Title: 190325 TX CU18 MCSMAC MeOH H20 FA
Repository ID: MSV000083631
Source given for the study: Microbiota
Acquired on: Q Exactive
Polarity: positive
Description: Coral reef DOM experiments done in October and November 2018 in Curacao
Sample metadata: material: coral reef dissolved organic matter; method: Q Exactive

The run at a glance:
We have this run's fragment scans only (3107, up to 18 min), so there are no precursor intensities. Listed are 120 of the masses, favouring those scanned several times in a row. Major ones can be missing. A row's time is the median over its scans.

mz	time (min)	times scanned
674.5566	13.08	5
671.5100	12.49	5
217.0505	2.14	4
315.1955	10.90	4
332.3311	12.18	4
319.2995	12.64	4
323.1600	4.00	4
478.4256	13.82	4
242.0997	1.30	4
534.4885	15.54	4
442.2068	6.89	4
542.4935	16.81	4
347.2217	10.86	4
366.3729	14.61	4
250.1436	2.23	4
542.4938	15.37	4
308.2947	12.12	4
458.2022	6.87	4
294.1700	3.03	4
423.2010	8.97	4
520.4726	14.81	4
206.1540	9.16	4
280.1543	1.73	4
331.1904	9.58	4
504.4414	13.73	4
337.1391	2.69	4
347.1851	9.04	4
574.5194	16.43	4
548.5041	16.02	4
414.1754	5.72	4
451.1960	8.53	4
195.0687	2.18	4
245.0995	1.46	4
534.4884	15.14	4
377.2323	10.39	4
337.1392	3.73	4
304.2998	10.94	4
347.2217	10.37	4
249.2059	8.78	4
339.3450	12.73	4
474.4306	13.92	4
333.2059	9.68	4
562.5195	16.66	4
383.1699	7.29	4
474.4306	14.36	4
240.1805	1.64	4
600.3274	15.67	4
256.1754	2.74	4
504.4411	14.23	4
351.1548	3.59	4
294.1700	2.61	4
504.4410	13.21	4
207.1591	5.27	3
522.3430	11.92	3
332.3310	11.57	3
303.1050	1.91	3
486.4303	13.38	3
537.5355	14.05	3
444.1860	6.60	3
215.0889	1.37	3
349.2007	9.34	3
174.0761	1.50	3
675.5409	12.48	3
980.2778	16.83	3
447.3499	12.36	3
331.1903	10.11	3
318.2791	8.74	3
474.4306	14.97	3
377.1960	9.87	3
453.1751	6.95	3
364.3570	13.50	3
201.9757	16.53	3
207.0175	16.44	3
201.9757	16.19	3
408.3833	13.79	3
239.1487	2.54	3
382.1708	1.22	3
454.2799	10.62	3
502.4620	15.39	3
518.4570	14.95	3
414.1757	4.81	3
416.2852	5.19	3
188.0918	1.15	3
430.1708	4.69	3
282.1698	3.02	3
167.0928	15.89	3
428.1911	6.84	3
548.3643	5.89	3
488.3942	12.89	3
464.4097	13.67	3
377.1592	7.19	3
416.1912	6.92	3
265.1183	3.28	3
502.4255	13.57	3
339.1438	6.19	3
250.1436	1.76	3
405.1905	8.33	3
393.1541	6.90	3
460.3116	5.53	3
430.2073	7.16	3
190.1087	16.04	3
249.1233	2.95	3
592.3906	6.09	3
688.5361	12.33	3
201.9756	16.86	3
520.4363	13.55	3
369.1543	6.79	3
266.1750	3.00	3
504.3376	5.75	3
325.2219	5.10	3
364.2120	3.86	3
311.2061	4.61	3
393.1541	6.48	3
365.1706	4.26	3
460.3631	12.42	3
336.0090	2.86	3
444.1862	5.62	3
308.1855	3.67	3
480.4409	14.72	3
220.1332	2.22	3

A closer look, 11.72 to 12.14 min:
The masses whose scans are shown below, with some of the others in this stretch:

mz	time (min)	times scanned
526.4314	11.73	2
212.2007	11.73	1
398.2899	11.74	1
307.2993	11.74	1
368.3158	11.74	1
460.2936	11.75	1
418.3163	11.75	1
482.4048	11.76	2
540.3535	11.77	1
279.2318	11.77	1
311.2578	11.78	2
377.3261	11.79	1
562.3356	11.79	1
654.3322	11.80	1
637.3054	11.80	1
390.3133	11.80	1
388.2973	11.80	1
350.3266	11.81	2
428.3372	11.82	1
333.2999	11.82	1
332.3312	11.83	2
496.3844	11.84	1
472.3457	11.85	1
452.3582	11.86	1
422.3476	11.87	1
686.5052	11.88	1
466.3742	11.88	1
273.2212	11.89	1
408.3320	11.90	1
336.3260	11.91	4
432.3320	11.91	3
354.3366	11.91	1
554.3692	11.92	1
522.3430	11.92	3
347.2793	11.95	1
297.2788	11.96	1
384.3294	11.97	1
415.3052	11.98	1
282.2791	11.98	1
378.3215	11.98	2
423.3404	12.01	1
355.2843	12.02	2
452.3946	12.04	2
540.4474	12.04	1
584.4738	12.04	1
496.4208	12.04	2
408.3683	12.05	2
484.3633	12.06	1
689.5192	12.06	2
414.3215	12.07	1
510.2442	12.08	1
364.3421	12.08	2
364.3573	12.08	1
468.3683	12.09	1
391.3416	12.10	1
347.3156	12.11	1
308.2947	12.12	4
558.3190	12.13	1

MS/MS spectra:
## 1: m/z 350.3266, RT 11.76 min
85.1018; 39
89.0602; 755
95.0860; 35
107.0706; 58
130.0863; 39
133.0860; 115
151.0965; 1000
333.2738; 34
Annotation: C19H44NO4+; most likely C19H40O4 as [M+NH4]+. No structure assigned. Likely class: Organooxygen compounds.
Possible structures for C19H40O4 [M+NH4]+ (probability): 2-[2-(2-tridecoxyethoxy)ethoxy]ethanol, CCCCCCCCCCCCCOCCOCCOCCO, p=0.50; 2-[2-(2-tridecan-2-yloxyethoxy)ethoxy]ethanol, CCCCCCCCCCCC(C)OCCOCCOCCO, p=0.09; not listed, p=0.41
Peak formulas, by exact mass: 107.0706: C4H11O3+; 151.0965: C6H15O4+

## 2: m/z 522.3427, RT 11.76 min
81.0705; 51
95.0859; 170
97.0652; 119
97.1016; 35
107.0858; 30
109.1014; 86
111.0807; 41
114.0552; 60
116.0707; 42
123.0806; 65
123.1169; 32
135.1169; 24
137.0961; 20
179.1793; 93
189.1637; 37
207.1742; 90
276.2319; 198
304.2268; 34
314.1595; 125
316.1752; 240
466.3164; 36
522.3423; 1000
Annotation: The ion is C29H48NO7+. Likely class: Peptidomimetics.
Peak formulas, by exact mass: 81.0705: C6H9+; 95.0859: C7H11+; 97.0652: C6H9O+; 97.1016: C7H13+; 107.0858: C8H11+; 109.1014: C8H13+; 111.0807: C7H11O+; 114.0552: C5H8NO2+; 116.0707: C5H10NO2+; 123.0806: C8H11O+; 123.1169: C9H15+; 135.1169: C10H15+; 137.0961: C9H13O+; 179.1793: C13H23+; 189.1637: C14H21+; 207.1742: C14H23O+; 276.2319: C18H30NO+; 466.3164: C26H44NO6+ (C3H4O lost); 522.3423: precursor

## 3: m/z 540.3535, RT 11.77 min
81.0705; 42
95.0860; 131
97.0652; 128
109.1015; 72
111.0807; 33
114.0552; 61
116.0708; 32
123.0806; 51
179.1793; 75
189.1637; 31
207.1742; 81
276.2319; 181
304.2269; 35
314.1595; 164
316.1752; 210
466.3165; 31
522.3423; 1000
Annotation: Tentatively Methyl tumonoate B, CCCCCCCC=C(C)C(O)C(C)C(=O)N1CCCC1C(=O)OC(C(=O)OC(C)C(=O)OC)C(C)CC (C29H49NO8, [M+H]+). Likely class: Peptidomimetics.
Possible structures for C29H49NO8 [M+H]+ (probability): Methyl tumonoate B, CCCCCCCC=C(C)C(O)C(C)C(=O)N1CCCC1C(=O)OC(C(=O)OC(C)C(=O)OC)C(C)CC, p=0.53; not listed, p=0.47
Peak formulas, by exact mass: 81.0705: C6H9+; 95.0860: C7H11+; 97.0652: C6H9O+; 109.1015: C8H13+; 114.0552: C5H8NO2+; 123.0806: C8H11O+; 179.1793: C13H23+; 207.1742: C14H23O+; 276.2319: C18H30NO+; 522.3423: C29H48NO7+ (H2O lost)

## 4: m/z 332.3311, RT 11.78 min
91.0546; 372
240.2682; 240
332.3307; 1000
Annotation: Benzyl-dimethyl-tetradecylammonium, CCCCCCCCCCCCCC[N+](C)(C)Cc1ccccc1 or a close isomer (C23H42N, [M]+). Likely class: Benzene and substituted derivatives.
Peak formulas, by exact mass: 91.0546: C7H7+; 240.2682: C16H34N+ (C7H8 lost); 332.3307: precursor

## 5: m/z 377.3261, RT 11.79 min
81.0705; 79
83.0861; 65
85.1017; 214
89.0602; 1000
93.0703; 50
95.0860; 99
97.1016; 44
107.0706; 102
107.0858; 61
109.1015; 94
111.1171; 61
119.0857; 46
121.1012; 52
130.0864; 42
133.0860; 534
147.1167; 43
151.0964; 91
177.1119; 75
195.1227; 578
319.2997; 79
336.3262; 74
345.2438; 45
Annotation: Tentatively 2-[2-[2-(2-tridecoxyethoxy)ethoxy]ethoxy]ethanol, CCCCCCCCCCCCCOCCOCCOCCOCCO or a related isomer (C21H44O5, [M+H]+).
Peak formulas, by exact mass: 81.0705: C6H9+; 83.0861: C6H11+; 85.1017: C6H13+; 93.0703: C7H9+; 95.0860: C7H11+; 97.1016: C7H13+; 107.0706: C4H11O3+; 107.0858: C8H11+; 109.1015: C8H13+; 111.1171: C8H15+; 119.0857: C9H11+; 121.1012: C9H13+; 147.1167: C11H15+; 151.0964: C6H15O4+; 195.1227: C8H19O5+

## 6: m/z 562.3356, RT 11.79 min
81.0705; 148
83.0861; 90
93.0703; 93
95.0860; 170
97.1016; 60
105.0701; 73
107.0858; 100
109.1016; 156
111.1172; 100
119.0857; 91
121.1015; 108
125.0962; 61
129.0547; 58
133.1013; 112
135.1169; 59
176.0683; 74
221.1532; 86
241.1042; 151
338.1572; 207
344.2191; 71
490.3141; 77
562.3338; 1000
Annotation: Appears at about the same time as scan 3, and together they fit one molecule, C29H49NO8, as [M+H]+ there and [M+Na]+ here. That would make the ion C29H49NNaO8+.
Peak formulas, by exact mass: 81.0705: C6H9+; 83.0861: C6H11+; 93.0703: C7H9+; 95.0860: C7H11+; 97.1016: C7H13+; 105.0701: C8H9+; 107.0858: C8H11+; 109.1016: C8H13+; 111.1172: C8H15+; 119.0857: C9H11+; 121.1015: C9H13+; 125.0962: C8H13O+; 129.0547: C6H9O3+; 133.1013: C10H13+; 135.1169: C10H15+; 176.0683: C8H11NNaO2+; 221.1532: C14H21O2+; 338.1572: C15H25NNaO6+; 490.3141: C26H45NNaO6+ (C3H4O2 lost); 562.3338: precursor

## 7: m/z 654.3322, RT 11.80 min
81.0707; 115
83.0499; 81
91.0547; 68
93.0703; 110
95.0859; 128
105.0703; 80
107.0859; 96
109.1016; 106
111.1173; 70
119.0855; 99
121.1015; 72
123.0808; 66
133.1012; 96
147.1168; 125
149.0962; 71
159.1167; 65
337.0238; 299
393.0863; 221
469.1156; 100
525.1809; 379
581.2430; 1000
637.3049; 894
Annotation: Tentatively CC(C)(C)c1ccc(OP2(=O)OCC3(CO2)COP(=O)(Oc2ccc(C(C)(C)C)cc2C(C)(C)C)OC3)c(C(C)(C)C)c1 (C33H50O8P2, [M+NH4]+).
Possible structures for C33H50O8P2 [M+NH4]+ (probability): CC(C)(C)c1ccc(OP2(=O)OCC3(CO2)COP(=O)(Oc2ccc(C(C)(C)C)cc2C(C)(C)C)OC3)c(C(C)(C)C)c1, p=0.61; not listed, p=0.39
Peak formulas, by exact mass: 81.0707: C6H9+; 83.0499: C5H7O+; 91.0547: C7H7+; 93.0703: C7H9+; 95.0859: C7H11+; 105.0703: C8H9+; 107.0859: C8H11+; 109.1016: C8H13+; 111.1173: C8H15+; 119.0855: C9H11+; 121.1015: C9H13+; 123.0808: C8H11O+; 133.1012: C10H13+; 147.1168: C11H15+; 149.0962: C10H13O+; 159.1167: C12H15+; 337.0238: C11H15O8P2+; 393.0863: C15H23O8P2+; 525.1809: C25H35O8P2+; 581.2430: C29H43O8P2+ (C4H11N lost); 637.3049: C33H51O8P2+ (NH3 lost)

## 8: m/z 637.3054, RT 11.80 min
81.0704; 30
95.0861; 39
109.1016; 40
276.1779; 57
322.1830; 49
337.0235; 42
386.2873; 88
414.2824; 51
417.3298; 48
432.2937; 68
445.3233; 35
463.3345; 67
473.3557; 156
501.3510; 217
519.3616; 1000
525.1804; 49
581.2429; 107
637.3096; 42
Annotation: Comes out with scan 7, and the two masses fit one molecule, C33H50O8P2, as [M+NH4]+ there and [M+H]+ here. So this ion is probably C33H51O8P2+.

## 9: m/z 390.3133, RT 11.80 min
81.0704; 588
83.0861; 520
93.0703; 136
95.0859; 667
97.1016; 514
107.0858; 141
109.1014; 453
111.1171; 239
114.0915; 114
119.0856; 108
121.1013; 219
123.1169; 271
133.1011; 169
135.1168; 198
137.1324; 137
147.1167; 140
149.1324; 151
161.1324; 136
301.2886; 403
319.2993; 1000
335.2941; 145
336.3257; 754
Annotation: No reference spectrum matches. No formula scored well. Small ions: 161.1324 C12H17+, 149.1324 C11H17+, 147.1167 C11H15+, 137.1324 C10H17+, 135.1168 C10H15+, 133.1011 C10H13+, 123.1169 C9H15+, 121.1013 C9H13+, 119.0856 C9H11+, 114.0915 C6H12NO+, 111.1171 C8H15+, 109.1014 C8H13+, 107.0858 C8H11+, 97.1016 C7H13+, 95.0859 C7H11+, 93.0703 C7H9+, 83.0861 C6H11+, 81.0704 C6H9+.

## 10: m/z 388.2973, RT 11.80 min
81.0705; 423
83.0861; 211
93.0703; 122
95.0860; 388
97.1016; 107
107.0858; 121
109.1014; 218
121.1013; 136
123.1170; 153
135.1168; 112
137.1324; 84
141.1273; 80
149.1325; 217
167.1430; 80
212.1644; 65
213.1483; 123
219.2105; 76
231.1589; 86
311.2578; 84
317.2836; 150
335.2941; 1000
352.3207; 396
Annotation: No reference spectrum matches. No formula scored well. Mass differences fit HCl to 352.3207. Small ions: 167.1430 C11H19O+, 149.1325 C11H17+, 141.1273 C9H17O+, 137.1324 C10H17+, 135.1168 C10H15+, 123.1170 C9H15+, 121.1013 C9H13+, 109.1014 C8H13+, 107.0858 C8H11+, 97.1016 C7H13+, 95.0860 C7H11+, 93.0703 C7H9+, 83.0861 C6H11+, 81.0705 C6H9+.

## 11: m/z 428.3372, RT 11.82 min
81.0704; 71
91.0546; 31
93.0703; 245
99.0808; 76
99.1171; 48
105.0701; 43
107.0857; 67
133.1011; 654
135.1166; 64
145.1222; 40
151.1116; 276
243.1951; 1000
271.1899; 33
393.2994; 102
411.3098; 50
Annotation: C24H46NO5+; most likely C24H42O5 as [M+NH4]+. No structure assigned.
Peak formulas, by exact mass: 81.0704: C6H9+; 93.0703: C7H9+; 99.0808: C6H11O+; 99.1171: C7H15+; 105.0701: C8H9+; 107.0857: C8H11+; 133.1011: C10H13+; 135.1166: C10H15+; 151.1116: C10H15O+; 243.1951: C14H27O3+

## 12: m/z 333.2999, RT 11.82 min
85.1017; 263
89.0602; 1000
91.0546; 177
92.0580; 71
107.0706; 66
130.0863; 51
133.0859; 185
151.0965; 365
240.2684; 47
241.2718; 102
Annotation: Elutes with scan 1, and together they fit one molecule, C19H40O4, as [M+NH4]+ there and [M+H]+ here. Tentatively 2-[2-(2-tridecoxyethoxy)ethoxy]ethanol, CCCCCCCCCCCCCOCCOCCOCCO or a related isomer (C19H40O4, [M+H]+). Likely class: Organooxygen compounds.
Peak formulas, by exact mass: 85.1017: C6H13+; 91.0546: C7H7+; 107.0706: C4H11O3+; 151.0965: C6H15O4+

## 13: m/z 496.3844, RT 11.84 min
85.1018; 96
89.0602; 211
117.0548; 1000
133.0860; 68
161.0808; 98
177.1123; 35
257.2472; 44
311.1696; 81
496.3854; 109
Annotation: [M+NH4]+ of C25H50O8; probably CCCCCCCCCCCCOCCOCCOCCOCCOCCOCC(=O)OC or a near isomer. Likely class: Carboxylic acids and derivatives.
Peak formulas, by exact mass: 85.1018: C6H13+; 89.0602: C4H9O2+; 117.0548: C5H9O3+; 133.0860: C6H13O3+; 161.0808: C7H13O4+; 257.2472: C16H33O2+; 496.3854: precursor

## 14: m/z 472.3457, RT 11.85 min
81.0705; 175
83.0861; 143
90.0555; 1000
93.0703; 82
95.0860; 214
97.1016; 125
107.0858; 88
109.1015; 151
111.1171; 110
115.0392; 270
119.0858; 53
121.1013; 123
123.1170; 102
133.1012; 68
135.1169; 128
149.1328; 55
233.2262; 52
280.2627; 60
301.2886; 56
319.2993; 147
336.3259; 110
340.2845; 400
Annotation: Tentative composition C26H50NO4S+.
Peak formulas, by exact mass: 81.0705: C6H9+; 83.0861: C6H11+; 90.0555: C3H8NO2+; 93.0703: C7H9+; 95.0860: C7H11+; 97.1016: C7H13+; 107.0858: C8H11+; 109.1015: C8H13+; 111.1171: C8H15+; 115.0392: C5H7O3+; 119.0858: C9H11+; 121.1013: C9H13+; 123.1170: C9H15+; 133.1012: C10H13+; 135.1169: C10H15+; 149.1328: C11H17+; 233.2262: C17H29+; 336.3259: C22H42NO+; 340.2845: C20H38NO3+

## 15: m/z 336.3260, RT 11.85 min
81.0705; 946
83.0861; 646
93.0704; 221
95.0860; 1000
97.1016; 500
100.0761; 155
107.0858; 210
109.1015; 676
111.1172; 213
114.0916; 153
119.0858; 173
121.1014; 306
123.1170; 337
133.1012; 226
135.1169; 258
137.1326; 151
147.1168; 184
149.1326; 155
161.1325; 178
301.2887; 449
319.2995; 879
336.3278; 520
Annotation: The ion is C22H42NO+.
Peak formulas, by exact mass: 81.0705: C6H9+; 83.0861: C6H11+; 93.0704: C7H9+; 95.0860: C7H11+; 97.1016: C7H13+; 100.0761: C5H10NO+; 107.0858: C8H11+; 109.1015: C8H13+; 111.1172: C8H15+; 114.0916: C6H12NO+; 119.0858: C9H11+; 121.1014: C9H13+; 123.1170: C9H15+; 133.1012: C10H13+; 135.1169: C10H15+; 137.1326: C10H17+; 147.1168: C11H15+; 149.1326: C11H17+; 161.1325: C12H17+; 301.2887: C22H37+ (H2O + NH3 lost); 319.2995: C22H39O+ (NH3 lost); 336.3278: precursor

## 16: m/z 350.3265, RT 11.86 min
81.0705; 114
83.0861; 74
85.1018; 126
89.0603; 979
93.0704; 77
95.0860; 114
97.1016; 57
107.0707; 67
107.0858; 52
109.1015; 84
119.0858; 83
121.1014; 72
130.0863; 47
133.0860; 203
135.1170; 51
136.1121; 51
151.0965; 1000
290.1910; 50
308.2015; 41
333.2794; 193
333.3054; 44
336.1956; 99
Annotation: Comes out with scan 12, and the two masses fit one molecule, C19H40O4, as [M+H]+ there and [M+NH4]+ here. Tentatively 2-[2-(2-tridecoxyethoxy)ethoxy]ethanol, CCCCCCCCCCCCCOCCOCCOCCO or a related isomer (C19H40O4, [M+NH4]+). Likely class: Organooxygen compounds.
Peak formulas, by exact mass: 81.0705: C6H9+; 83.0861: C6H11+; 85.1018: C6H13+; 93.0704: C7H9+; 95.0860: C7H11+; 97.1016: C7H13+; 107.0707: C4H11O3+; 107.0858: C8H11+; 109.1015: C8H13+; 119.0858: C9H11+; 121.1014: C9H13+; 135.1170: C10H15+; 151.0965: C6H15O4+

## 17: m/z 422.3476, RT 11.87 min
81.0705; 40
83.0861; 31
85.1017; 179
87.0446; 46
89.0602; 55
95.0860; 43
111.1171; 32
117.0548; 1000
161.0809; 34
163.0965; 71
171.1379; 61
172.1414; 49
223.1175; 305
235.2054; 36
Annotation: Tentatively methyl 2-[2-[2-(2-tridecoxyethoxy)ethoxy]ethoxy]acetate, CCCCCCCCCCCCCOCCOCCOCCOCC(=O)OC or a related isomer (C22H44O6, [M+NH4]+).
Peak formulas, by exact mass: 81.0705: C6H9+; 85.1017: C6H13+; 87.0446: C4H7O2+; 95.0860: C7H11+; 117.0548: C5H9O3+; 163.0965: C7H15O4+; 171.1379: C10H19O2+; 223.1175: C9H19O6+

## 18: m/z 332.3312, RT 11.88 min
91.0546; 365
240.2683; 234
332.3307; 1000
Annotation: Benzyl-dimethyl-tetradecylammonium, CCCCCCCCCCCCCC[N+](C)(C)Cc1ccccc1 or a close isomer (C23H42N, [M]+). Likely class: Benzene and substituted derivatives.
Peak formulas, by exact mass: 91.0546: C7H7+; 240.2683: C16H34N+ (C7H8 lost); 332.3307: precursor

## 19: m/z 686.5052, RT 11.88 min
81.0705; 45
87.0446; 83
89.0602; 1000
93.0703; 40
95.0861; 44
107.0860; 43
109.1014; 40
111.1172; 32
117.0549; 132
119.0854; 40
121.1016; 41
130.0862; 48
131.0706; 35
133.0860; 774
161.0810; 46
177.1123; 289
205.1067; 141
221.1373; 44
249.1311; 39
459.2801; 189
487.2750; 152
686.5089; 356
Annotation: C34H72NO12+; most likely C34H68O12 as [M+NH4]+. No structure assigned.
Possible structures for C34H68O12 [M+NH4]+ (probability): CCCCCCCCCCCCCC(=O)OCCOCCOCCOCCOCCOCCOCCOCCOCCOCCO, p=0.48; CCCCCCCCCCCCCCOCCOCCOCCOCCOCCOCCOCCOCCOCCOCC(=O)O, p=0.03; not listed, p=0.49
Peak formulas, by exact mass: 81.0705: C6H9+; 87.0446: C4H7O2+; 89.0602: C4H9O2+; 95.0861: C7H11+; 107.0860: C8H11+; 109.1014: C8H13+; 117.0549: C5H9O3+; 119.0854: C9H11+; 121.1016: C9H13+; 133.0860: C6H13O3+; 161.0810: C7H13O4+; 177.1123: C8H17O4+; 205.1067: C9H17O5+; 459.2801: C20H43O11+; 487.2750: C21H43O12+; 686.5089: precursor

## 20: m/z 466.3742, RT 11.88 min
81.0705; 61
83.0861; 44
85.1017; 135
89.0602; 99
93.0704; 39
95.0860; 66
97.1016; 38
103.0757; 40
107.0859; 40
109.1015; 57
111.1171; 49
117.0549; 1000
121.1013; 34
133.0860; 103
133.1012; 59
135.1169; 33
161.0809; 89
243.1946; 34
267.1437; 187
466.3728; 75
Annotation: Tentatively CCCCCCCCCCCCCOCCOCCOCCOCCOCC(=O)OC or a related isomer (C24H48O7, [M+NH4]+).
Possible structures for C24H48O7 [M+NH4]+ (probability): CCCCCCCCCCCCCOCCOCCOCCOCCOCC(=O)OC, p=0.29; not listed, p=0.71
Peak formulas, by exact mass: 81.0705: C6H9+; 83.0861: C6H11+; 85.1017: C6H13+; 95.0860: C7H11+; 103.0757: C5H11O2+; 109.1015: C8H13+; 111.1171: C8H15+; 117.0549: C5H9O3+; 133.1012: C10H13+; 161.0809: C7H13O4+; 267.1437: C11H23O7+; 466.3728: precursor

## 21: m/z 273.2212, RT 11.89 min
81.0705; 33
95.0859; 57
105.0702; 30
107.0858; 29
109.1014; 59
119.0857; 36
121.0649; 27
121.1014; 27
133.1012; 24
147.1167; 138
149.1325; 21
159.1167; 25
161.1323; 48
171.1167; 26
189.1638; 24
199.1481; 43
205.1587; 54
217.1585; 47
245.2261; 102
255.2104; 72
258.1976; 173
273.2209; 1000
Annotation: The ion is C19H29O+.
Peak formulas, by exact mass: 81.0705: C6H9+; 95.0859: C7H11+; 105.0702: C8H9+; 107.0858: C8H11+; 109.1014: C8H13+; 119.0857: C9H11+; 121.0649: C8H9O+; 121.1014: C9H13+; 133.1012: C10H13+; 147.1167: C11H15+; 149.1325: C11H17+; 159.1167: C12H15+; 161.1323: C12H17+; 171.1167: C13H15+; 189.1638: C14H21+ (C5H8O lost); 199.1481: C15H19+ (C4H10O lost); 205.1587: C14H21O+ (C5H8 lost); 217.1585: C15H21O+ (C4H8 lost); 245.2261: C18H29+ (CO lost); 255.2104: C19H27+ (H2O lost); 258.1976: C18H26O+•; 273.2209: precursor

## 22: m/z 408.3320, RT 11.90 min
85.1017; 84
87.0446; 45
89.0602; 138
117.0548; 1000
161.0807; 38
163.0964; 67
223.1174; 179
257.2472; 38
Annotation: [M+NH4]+ of C21H42O6; probably methyl 2-[2-[2-(2-dodecoxyethoxy)ethoxy]ethoxy]acetate, CCCCCCCCCCCCOCCOCCOCCOCC(=O)OC or a near isomer. Likely class: Carboxylic acids and derivatives.
Peak formulas, by exact mass: 85.1017: C6H13+; 87.0446: C4H7O2+; 117.0548: C5H9O3+; 163.0964: C7H15O4+; 223.1174: C9H19O6+

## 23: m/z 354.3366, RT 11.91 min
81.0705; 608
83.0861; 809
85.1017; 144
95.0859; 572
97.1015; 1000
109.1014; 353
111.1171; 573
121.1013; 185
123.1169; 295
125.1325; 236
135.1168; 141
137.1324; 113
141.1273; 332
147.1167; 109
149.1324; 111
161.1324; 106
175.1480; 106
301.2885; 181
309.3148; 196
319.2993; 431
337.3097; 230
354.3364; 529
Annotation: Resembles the [M+H]+ spectrum of a known compound (NCCCCCCCCCCCCCCCC(=O)C1CCCCC1, m/z 338.3417); the precursor differs by +O. So [M+H]+ of C22H43NO2. The scaffold is a hypothesis.
Peak formulas, by exact mass: 81.0705: C6H9+; 83.0861: C6H11+; 85.1017: C6H13+; 95.0859: C7H11+; 97.1015: C7H13+; 109.1014: C8H13+; 111.1171: C8H15+; 121.1013: C9H13+; 123.1169: C9H15+; 125.1325: C9H17+; 135.1168: C10H15+; 141.1273: C9H17O+; 149.1324: C11H17+; 354.3364: precursor

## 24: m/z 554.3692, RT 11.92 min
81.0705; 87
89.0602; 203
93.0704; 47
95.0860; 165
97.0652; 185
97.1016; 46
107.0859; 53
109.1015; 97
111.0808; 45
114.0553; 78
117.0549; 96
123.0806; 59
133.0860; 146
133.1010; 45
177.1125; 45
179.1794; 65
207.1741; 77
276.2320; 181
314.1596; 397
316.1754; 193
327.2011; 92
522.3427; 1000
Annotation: C30H52NO8+; most likely C30H51NO8 as [M+H]+. No structure assigned. Likely class: Peptidomimetics.
Peak formulas, by exact mass: 81.0705: C6H9+; 93.0704: C7H9+; 95.0860: C7H11+; 97.0652: C6H9O+; 97.1016: C7H13+; 107.0859: C8H11+; 109.1015: C8H13+; 111.0808: C7H11O+; 114.0553: C5H8NO2+; 117.0549: C5H9O3+; 123.0806: C8H11O+; 133.1010: C10H13+; 179.1794: C13H23+; 207.1741: C14H23O+; 276.2320: C18H30NO+; 314.1596: C15H24NO6+; 316.1754: C15H26NO6+; 327.2011: C14H31O8+; 522.3427: C29H48NO7+ (CH4O lost)

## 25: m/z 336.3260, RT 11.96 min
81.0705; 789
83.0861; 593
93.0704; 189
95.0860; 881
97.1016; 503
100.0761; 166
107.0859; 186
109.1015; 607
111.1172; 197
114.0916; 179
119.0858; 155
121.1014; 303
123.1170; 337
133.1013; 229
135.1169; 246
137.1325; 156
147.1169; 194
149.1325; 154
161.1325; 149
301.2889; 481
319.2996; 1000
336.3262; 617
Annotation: The ion is C22H42NO+.
Peak formulas, by exact mass: 81.0705: C6H9+; 83.0861: C6H11+; 93.0704: C7H9+; 95.0860: C7H11+; 97.1016: C7H13+; 100.0761: C5H10NO+; 107.0859: C8H11+; 109.1015: C8H13+; 111.1172: C8H15+; 114.0916: C6H12NO+; 119.0858: C9H11+; 121.1014: C9H13+; 123.1170: C9H15+; 133.1013: C10H13+; 135.1169: C10H15+; 137.1325: C10H17+; 147.1169: C11H15+; 149.1325: C11H17+; 161.1325: C12H17+; 301.2889: C22H37+ (H2O + NH3 lost); 319.2996: C22H39O+ (NH3 lost); 336.3262: precursor

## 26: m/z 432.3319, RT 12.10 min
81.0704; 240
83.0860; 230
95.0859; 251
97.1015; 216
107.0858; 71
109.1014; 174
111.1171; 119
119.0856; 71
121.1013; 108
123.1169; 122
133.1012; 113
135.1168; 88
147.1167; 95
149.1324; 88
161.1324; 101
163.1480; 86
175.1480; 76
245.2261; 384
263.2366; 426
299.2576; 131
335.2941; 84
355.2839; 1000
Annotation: The ion is C23H46NO6+.

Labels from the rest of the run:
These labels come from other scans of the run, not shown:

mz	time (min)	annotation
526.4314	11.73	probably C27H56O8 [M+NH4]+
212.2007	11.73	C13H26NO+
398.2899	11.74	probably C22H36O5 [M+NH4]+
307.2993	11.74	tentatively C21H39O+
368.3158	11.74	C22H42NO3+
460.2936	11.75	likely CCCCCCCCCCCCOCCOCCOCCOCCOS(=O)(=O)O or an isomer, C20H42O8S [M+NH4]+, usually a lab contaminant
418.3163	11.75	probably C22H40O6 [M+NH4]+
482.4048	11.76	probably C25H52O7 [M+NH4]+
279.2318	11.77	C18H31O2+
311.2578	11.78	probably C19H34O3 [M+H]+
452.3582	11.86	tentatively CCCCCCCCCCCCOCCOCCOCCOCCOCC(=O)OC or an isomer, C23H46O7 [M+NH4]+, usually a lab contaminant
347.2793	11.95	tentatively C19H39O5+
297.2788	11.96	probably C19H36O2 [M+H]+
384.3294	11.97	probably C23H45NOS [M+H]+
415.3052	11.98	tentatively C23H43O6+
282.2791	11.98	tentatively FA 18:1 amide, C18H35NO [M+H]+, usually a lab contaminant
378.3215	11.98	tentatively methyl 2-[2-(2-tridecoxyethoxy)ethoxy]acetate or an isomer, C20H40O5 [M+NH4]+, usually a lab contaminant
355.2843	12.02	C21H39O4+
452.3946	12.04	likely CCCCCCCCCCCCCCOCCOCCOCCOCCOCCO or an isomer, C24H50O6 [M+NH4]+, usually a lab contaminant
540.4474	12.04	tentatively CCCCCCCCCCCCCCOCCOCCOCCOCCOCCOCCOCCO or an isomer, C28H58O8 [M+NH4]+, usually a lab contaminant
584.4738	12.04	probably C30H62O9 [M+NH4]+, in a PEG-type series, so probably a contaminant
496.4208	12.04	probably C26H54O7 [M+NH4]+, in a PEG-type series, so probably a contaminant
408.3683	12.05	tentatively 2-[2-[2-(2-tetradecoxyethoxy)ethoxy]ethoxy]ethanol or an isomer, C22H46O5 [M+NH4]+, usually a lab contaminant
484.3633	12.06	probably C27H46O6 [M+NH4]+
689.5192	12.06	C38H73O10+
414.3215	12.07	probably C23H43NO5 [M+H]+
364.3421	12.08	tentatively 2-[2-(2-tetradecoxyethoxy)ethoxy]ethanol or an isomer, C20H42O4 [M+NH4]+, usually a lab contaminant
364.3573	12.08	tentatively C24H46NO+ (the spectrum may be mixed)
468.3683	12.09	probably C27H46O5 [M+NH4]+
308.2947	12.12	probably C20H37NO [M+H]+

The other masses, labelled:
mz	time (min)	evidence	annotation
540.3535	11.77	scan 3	tentatively Methyl tumonoate B, C29H49NO8 [M+H]+
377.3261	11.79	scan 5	tentatively 2-[2-[2-(2-tridecoxyethoxy)ethoxy]ethoxy]ethanol or an isomer, C21H44O5 [M+H]+, usually a lab contaminant
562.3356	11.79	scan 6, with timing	probably [M+Na]+ of the molecule that gives 540.3535 (tentatively Methyl tumonoate B)
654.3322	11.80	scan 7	tentatively CC(C)(C)c1ccc(OP2(=O)OCC3(CO2)COP(=O)(Oc2ccc(C(C)(C)C)cc2C(C)(C)C)OC3)c(C(C)(C)C)c1, C33H50O8P2 [M+NH4]+, usually a lab contaminant
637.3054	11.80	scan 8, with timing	probably [M+H]+ of the molecule that gives 654.3322 (C33H50O8P2), usually a lab contaminant
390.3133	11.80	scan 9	no label
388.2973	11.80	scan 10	no label
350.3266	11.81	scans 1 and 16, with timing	probably [M+NH4]+ of the molecule that gives 333.2999 (tentatively 2-[2-(2-tridecoxyethoxy)ethoxy]ethanol or an isomer), usually a lab contaminant
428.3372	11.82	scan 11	probably C24H42O5 [M+NH4]+
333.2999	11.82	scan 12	tentatively 2-[2-(2-tridecoxyethoxy)ethoxy]ethanol or an isomer, C19H40O4 [M+H]+, usually a lab contaminant
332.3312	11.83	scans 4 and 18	Benzyl-dimethyl-tetradecylammonium or an isomer, C23H42N [M]+, usually a lab contaminant
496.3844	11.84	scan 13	likely CCCCCCCCCCCCOCCOCCOCCOCCOCCOCC(=O)OC or an isomer, C25H50O8 [M+NH4]+, usually a lab contaminant
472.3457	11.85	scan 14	tentatively C26H50NO4S+
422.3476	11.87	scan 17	tentatively methyl 2-[2-[2-(2-tridecoxyethoxy)ethoxy]ethoxy]acetate or an isomer, C22H44O6 [M+NH4]+, usually a lab contaminant
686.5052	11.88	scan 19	probably C34H68O12 [M+NH4]+
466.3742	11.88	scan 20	tentatively CCCCCCCCCCCCCOCCOCCOCCOCCOCC(=O)OC or an isomer, C24H48O7 [M+NH4]+, usually a lab contaminant
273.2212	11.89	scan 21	C19H29O+
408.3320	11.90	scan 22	likely methyl 2-[2-[2-(2-dodecoxyethoxy)ethoxy]ethoxy]acetate or an isomer, C21H42O6 [M+NH4]+, usually a lab contaminant
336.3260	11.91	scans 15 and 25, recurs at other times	C22H42NO+ (perhaps background, or a peak's tail)
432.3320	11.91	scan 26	probably C23H46NO6+
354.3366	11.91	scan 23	probably C22H43NO2 [M+H]+
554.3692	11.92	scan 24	probably C30H51NO8 [M+H]+
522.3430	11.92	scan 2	C29H48NO7+
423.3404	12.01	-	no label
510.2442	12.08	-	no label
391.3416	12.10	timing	probably [M+H]+ of the molecule that gives 408.3683 (C22H46O5), usually a lab contaminant
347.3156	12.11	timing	probably [M+H]+ of the molecule that gives 364.3421 (tentatively 2-[2-(2-tetradecoxyethoxy)ethoxy]ethanol or an isomer), usually a lab contaminant
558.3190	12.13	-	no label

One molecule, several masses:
- At 11.77 min, 2 masses probably come from one molecule, tentatively Methyl tumonoate B (C29H49NO8): 540.3535 [M+H]+ and 562.3356 [M+Na]+.
- At 11.80 min, 2 masses probably come from one molecule, tentatively CC(C)(C)c1ccc(OP2(=O)OCC3(CO2)COP(=O)(Oc2ccc(C(C)(C)C)cc2C(C)(C)C)OC3)c(C(C)(C)C)c1 (C33H50O8P2), usually a lab contaminant: 654.3322 [M+NH4]+ and 637.3054 [M+H]+.
- At 11.82 min, 2 masses probably come from one molecule, tentatively 2-[2-(2-tridecoxyethoxy)ethoxy]ethanol or an isomer (C19H40O4), usually a lab contaminant: 333.2999 [M+H]+ and 350.3266 [M+NH4]+.
- At 12.05 min, 2 masses probably come from one molecule, tentatively 2-[2-[2-(2-tetradecoxyethoxy)ethoxy]ethoxy]ethanol or an isomer (C22H46O5), usually a lab contaminant: 408.3683 [M+NH4]+ and 391.3416 [M+H]+.
- At 12.08 min, 2 masses probably come from one molecule, tentatively 2-[2-(2-tetradecoxyethoxy)ethoxy]ethanol or an isomer (C20H42O4), usually a lab contaminant: 364.3421 [M+NH4]+ and 347.3156 [M+H]+.